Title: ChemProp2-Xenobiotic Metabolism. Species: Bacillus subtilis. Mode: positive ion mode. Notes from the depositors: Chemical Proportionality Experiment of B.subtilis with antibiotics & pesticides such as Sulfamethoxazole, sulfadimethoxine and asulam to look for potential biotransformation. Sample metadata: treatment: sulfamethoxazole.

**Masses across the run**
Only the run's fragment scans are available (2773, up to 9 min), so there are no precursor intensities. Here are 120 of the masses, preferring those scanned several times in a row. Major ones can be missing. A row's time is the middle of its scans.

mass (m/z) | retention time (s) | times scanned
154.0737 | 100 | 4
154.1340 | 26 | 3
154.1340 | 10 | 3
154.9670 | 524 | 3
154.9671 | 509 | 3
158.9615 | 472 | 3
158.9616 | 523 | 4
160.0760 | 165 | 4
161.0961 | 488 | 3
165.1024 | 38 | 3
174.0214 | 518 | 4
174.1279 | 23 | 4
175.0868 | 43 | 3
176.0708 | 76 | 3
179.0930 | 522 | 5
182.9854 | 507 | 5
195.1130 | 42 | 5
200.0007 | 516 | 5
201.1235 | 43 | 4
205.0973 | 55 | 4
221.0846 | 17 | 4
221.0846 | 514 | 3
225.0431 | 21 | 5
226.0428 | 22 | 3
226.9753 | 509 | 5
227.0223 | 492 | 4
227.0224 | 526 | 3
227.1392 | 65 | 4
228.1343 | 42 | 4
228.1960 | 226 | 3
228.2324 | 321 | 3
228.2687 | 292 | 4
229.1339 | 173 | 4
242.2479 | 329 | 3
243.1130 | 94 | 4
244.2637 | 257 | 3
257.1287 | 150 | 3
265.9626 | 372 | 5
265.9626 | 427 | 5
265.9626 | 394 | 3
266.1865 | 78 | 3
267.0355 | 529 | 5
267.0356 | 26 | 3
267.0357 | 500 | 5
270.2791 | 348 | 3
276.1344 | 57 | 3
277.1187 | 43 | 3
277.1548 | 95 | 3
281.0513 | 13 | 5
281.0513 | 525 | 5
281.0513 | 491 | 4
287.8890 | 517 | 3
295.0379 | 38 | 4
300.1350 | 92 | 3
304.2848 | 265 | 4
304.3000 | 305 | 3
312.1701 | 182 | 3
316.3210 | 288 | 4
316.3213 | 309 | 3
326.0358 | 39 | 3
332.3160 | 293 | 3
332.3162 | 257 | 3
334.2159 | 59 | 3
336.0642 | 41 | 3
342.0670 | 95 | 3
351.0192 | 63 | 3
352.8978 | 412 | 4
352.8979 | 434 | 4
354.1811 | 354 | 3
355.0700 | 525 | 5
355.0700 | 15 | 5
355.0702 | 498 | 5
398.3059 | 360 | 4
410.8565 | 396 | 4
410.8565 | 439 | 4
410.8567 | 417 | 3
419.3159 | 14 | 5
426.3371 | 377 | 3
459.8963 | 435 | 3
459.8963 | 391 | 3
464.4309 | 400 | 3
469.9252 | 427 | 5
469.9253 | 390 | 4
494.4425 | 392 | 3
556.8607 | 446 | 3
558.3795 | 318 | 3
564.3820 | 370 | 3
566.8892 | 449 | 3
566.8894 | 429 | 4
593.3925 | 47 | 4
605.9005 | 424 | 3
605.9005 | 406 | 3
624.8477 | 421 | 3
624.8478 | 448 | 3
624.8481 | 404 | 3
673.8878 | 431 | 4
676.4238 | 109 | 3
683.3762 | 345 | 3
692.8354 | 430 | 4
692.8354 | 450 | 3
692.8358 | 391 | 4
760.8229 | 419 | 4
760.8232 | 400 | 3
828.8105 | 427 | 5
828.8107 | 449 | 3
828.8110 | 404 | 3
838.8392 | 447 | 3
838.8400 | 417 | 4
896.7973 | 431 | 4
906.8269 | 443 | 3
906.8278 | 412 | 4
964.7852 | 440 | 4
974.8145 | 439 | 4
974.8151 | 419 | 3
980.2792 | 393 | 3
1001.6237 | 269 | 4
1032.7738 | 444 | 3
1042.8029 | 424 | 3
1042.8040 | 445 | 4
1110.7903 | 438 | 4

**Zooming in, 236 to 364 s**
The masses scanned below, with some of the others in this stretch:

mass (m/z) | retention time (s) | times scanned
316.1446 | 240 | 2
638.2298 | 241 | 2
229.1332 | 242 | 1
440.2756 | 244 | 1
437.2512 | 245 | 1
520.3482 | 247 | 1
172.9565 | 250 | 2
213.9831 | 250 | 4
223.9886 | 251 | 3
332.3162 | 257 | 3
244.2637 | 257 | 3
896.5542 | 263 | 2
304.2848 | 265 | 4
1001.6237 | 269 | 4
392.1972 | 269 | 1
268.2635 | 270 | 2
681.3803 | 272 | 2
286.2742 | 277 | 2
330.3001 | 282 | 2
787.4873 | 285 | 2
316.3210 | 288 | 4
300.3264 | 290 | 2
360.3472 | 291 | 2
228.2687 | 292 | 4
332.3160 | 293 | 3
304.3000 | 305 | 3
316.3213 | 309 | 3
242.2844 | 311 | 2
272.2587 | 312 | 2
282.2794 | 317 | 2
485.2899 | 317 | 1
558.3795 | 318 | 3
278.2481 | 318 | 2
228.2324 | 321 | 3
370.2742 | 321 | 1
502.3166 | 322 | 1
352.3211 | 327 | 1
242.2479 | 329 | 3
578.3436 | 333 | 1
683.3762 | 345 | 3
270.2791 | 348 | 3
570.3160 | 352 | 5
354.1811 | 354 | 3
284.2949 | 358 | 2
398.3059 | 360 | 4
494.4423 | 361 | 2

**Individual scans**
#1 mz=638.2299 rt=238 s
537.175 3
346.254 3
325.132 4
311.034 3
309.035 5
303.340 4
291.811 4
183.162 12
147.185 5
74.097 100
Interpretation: Fragments with one fitting formula: 74.097 C4H12N+. Tentative formulas, best first: C26H40NO17+, score 0.77.

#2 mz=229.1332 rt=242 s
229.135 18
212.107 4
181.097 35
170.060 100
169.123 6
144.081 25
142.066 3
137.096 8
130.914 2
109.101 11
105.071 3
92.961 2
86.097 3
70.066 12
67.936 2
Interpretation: Likely formula C14H16N2O ([M+H]+, ion C14H17N2O+). Estimated probability 0.89.
Fragment ions: 70.066 = C4H8N+ | 109.101 = C8H13+ | 137.096 = C9H13O+ (C5H4N2 lost) | 144.081 = C10H10N+ (C4H7NO lost) | 170.060 = C11H8NO+ (C3H9N lost) | 229.135 = C14H17N2O+ (precursor)
Possible structures for C14H16N2O [M+H]+ (probability): 0.08 3-(1H-indol-3-yl)-N-propan-2-ylprop-2-enamide, CC(C)NC(=O)C=Cc1c[nH]c2ccccc12 | 0.05 CCCNC(=O)C=Cc1c[nH]c2ccccc12 (in silico) | 0.87 other

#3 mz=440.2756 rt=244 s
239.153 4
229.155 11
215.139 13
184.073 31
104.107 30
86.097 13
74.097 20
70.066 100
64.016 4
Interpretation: Fragments with one fitting formula: 104.107 C5H14NO+, 86.097 C5H12N+. Possible markers: 104.107 (choline).

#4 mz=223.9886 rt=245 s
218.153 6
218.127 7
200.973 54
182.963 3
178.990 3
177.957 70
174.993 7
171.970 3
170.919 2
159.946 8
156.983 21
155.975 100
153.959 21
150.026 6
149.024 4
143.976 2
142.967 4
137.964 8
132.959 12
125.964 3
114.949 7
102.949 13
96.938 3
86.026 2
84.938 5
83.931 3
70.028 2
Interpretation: Likely inorganic or metal-containing ion. Estimated probability 0.80.

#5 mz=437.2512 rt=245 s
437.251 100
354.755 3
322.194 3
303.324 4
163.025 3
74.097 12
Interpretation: Tentative composition C22H38NaO7+. This ion alone may not settle the call.

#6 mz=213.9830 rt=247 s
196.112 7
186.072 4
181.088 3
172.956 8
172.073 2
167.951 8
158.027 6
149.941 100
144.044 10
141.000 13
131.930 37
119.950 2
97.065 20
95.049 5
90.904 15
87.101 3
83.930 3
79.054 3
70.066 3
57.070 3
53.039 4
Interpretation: Likely inorganic or metal-containing ion. This scan alone may not settle the call. Estimated probability 0.78.

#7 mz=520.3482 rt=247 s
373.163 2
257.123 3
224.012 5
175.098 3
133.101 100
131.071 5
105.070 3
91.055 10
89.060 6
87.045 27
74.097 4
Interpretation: Tentative composition C26H50NO9+. Estimated probability 0.68.
Fragment ions: 87.045 = C4H7O2+ | 89.060 = C4H9O2+ | 91.055 = C7H7+ | 131.071 = C6H11O3+ | 133.101 = C10H13+

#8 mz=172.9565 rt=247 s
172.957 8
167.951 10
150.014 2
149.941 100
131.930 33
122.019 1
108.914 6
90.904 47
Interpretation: Likely inorganic or metal-containing ion. Estimated probability 0.80.

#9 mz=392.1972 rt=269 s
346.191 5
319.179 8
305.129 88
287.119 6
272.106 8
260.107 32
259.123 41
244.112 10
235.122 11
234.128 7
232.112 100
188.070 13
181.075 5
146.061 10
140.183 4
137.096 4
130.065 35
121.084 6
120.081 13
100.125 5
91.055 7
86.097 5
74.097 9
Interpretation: Likely formula C23H25N3O3 ([M+H]+, ion C23H26N3O3+). Estimated probability 0.80.
Fragment ions: 74.097 = C4H12N+ | 86.097 = C5H12N+ | 91.055 = C7H7+ | 120.081 = C8H10N+ | 130.065 = C9H8N+ | 137.096 = C9H13O+ | 146.061 = C9H8NO+ | 181.075 = C12H9N2+ | 188.070 = C11H10NO2+ | 232.112 = C17H14N+ | 234.128 = C17H16N+ | 244.112 = C18H14N+ | 259.123 = C18H15N2+ | 260.107 = C18H14NO+ | 287.119 = C19H15N2O+ | 305.129 = C19H17N2O2+ (C4H9NO lost) | 346.191 = C22H24N3O+ (CH2O2 lost)

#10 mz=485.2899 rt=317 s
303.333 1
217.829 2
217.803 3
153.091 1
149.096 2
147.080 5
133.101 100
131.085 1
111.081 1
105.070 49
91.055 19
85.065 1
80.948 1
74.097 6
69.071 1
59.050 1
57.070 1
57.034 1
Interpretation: Ion formula C29H41O6+; adduct and structure open. Estimated probability 1.00. Likely class: Benzene and substituted derivatives.
Fragment ions: 91.055 = C7H7+ | 105.070 = C8H9+ | 133.101 = C10H13+ | 147.080 = C10H11O+

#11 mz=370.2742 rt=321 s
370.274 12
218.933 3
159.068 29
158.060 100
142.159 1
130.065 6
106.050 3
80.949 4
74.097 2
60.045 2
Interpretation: Ion C24H36NO2+; neutral C24H35NO2, RDBE 8; structure open.
Fragment ions: 130.065 = C9H8N+ | 158.060 = C10H8NO+ | 159.068 = C10H9NO+• | 370.274 = C24H36NO2+ (precursor)

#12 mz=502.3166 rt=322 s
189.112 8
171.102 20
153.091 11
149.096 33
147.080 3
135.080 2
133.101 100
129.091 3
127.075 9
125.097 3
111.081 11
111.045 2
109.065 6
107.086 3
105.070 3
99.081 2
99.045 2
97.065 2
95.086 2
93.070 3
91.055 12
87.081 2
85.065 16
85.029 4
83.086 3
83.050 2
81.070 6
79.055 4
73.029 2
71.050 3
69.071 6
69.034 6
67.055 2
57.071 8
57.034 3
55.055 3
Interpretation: [M+NH4]+ of C29H40O6, probably CCCc1ccc(C2OC(C(O)CO)C3OC(c4ccc(CCC)cc4)OC(CCC)C3O2)cc1. Estimated probability 0.81. Likely class: Benzene and substituted derivatives.
Fragment ions: 57.071 = C4H9+ | 69.034 = C4H5O+ | 69.071 = C5H9+ | 81.070 = C6H9+ | 85.065 = C5H9O+ | 91.055 = C7H7+ benzyl/tropylium | 109.065 = C7H9O+ | 111.081 = C7H11O+ | 127.075 = C7H11O2+ | 133.101 = C10H13+ | 149.096 = C10H13O+ | 153.091 = C9H13O2+ | 171.102 = C9H15O3+ | 189.112 = C9H17O4+
Possible structures for C29H40O6 [M+NH4]+ (probability): 0.81 CCCc1ccc(C2OC(C(O)CO)C3OC(c4ccc(CCC)cc4)OC(CCC)C3O2)cc1 | 0.19 other

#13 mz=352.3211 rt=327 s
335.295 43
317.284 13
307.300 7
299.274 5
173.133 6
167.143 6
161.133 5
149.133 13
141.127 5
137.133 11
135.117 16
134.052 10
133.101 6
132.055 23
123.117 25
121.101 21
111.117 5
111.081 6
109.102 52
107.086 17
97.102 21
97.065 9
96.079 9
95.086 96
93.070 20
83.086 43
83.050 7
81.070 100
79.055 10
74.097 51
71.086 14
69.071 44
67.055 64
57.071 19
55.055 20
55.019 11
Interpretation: Ion formula C22H42NO2+; adduct and structure open. Estimated probability 1.00. Likely class: Fatty Acyls.
Fragment ions: 55.019 = C3H3O+ | 55.055 = C4H7+ | 57.071 = C4H9+ | 67.055 = C5H7+ | 69.071 = C5H9+ | 71.086 = C5H11+ | 79.055 = C6H7+ | 81.070 = C6H9+ | 83.050 = C5H7O+ | 83.086 = C6H11+ | 93.070 = C7H9+ | 95.086 = C7H11+ | 97.065 = C6H9O+ | 97.102 = C7H13+ | 107.086 = C8H11+ | 109.102 = C8H13+ | 111.081 = C7H11O+ | 111.117 = C8H15+ | 121.101 = C9H13+ | 123.117 = C9H15+ | 133.101 = C10H13+ | 135.117 = C10H15+ | 137.133 = C10H17+ | 141.127 = C9H17O+ | 149.133 = C11H17+ | 161.133 = C12H17+ | 167.143 = C11H19O+ | 173.133 = C13H17+ | 299.274 = C22H35+ (2 H2O + NH3 lost) | 307.300 = C21H39O+ (CH3NO lost) | 317.284 = C22H37O+ (H2O + NH3 lost) | 335.295 = C22H39O2+ (NH3 lost)

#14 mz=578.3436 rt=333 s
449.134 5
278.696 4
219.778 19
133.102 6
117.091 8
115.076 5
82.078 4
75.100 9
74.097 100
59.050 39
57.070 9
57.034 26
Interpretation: Fragments with one fitting formula: 133.102 C10H13+, 117.091 C6H13O2+, 57.070 C4H9+.

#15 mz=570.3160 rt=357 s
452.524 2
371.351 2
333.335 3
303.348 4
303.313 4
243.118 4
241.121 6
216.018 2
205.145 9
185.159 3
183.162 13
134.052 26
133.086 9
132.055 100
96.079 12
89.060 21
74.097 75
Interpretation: Fragments with one fitting formula: 133.086 C6H13O3+, 89.060 C4H9O2+. Possible markers: 89.060 (polyethylene glycol unit).

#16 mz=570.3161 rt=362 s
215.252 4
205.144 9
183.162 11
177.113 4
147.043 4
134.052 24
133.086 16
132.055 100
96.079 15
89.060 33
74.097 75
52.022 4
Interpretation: Fragments with one fitting formula: 133.086 C6H13O3+, 89.060 C4H9O2+. Possible markers: 133.086 (polyethylene glycol unit), 89.060 (polyethylene glycol unit).

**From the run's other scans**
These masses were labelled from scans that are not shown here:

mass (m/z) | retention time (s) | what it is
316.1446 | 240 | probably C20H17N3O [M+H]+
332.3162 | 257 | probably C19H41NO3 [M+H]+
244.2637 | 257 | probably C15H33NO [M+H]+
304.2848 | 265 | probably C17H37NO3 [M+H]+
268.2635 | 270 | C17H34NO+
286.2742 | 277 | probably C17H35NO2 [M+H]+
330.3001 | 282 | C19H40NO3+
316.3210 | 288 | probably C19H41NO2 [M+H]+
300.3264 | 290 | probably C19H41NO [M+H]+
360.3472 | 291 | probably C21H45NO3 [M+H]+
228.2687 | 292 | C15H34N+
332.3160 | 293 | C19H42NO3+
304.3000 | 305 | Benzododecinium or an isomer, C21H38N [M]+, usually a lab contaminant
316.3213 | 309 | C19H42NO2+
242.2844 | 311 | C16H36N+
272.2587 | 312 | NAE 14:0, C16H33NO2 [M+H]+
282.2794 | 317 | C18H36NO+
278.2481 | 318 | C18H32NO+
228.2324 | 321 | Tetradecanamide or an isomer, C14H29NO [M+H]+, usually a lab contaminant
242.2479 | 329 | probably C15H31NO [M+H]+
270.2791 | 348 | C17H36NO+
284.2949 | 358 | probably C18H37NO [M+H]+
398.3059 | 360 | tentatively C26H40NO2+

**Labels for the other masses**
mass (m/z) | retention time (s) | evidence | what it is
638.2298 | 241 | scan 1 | unknown
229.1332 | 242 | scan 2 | probably C14H16N2O [M+H]+
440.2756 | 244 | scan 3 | unknown
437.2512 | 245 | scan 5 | tentatively C22H38NaO7+
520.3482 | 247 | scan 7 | tentatively C26H50NO9+
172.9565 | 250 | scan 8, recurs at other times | probably an inorganic or metal-containing ion (perhaps background, or a peak's tail)
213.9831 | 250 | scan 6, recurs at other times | probably an inorganic or metal-containing ion (perhaps background, or a peak's tail)
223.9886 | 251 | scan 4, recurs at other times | probably an inorganic or metal-containing ion (perhaps background, or a peak's tail)
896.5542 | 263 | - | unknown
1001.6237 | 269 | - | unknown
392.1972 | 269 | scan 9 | probably C23H25N3O3 [M+H]+
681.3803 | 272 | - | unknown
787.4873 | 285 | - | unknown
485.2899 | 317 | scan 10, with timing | probably [M+H]+ of the molecule that gives 502.3166 (C29H40O6)
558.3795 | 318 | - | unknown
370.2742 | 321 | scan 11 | C24H36NO2+
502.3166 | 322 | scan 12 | likely CCCc1ccc(C2OC(C(O)CO)C3OC(c4ccc(CCC)cc4)OC(CCC)C3O2)cc1, C29H40O6 [M+NH4]+
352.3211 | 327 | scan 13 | C22H42NO2+
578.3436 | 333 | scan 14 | unknown
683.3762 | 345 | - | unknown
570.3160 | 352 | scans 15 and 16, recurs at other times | unknown (perhaps background, or a peak's tail)
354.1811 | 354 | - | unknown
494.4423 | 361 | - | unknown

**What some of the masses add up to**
- At 322 s, 2 masses probably come from one molecule, likely CCCc1ccc(C2OC(C(O)CO)C3OC(c4ccc(CCC)cc4)OC(CCC)C3O2)cc1 (C29H40O6): 502.3166 [M+NH4]+ and 485.2899 [M+H]+.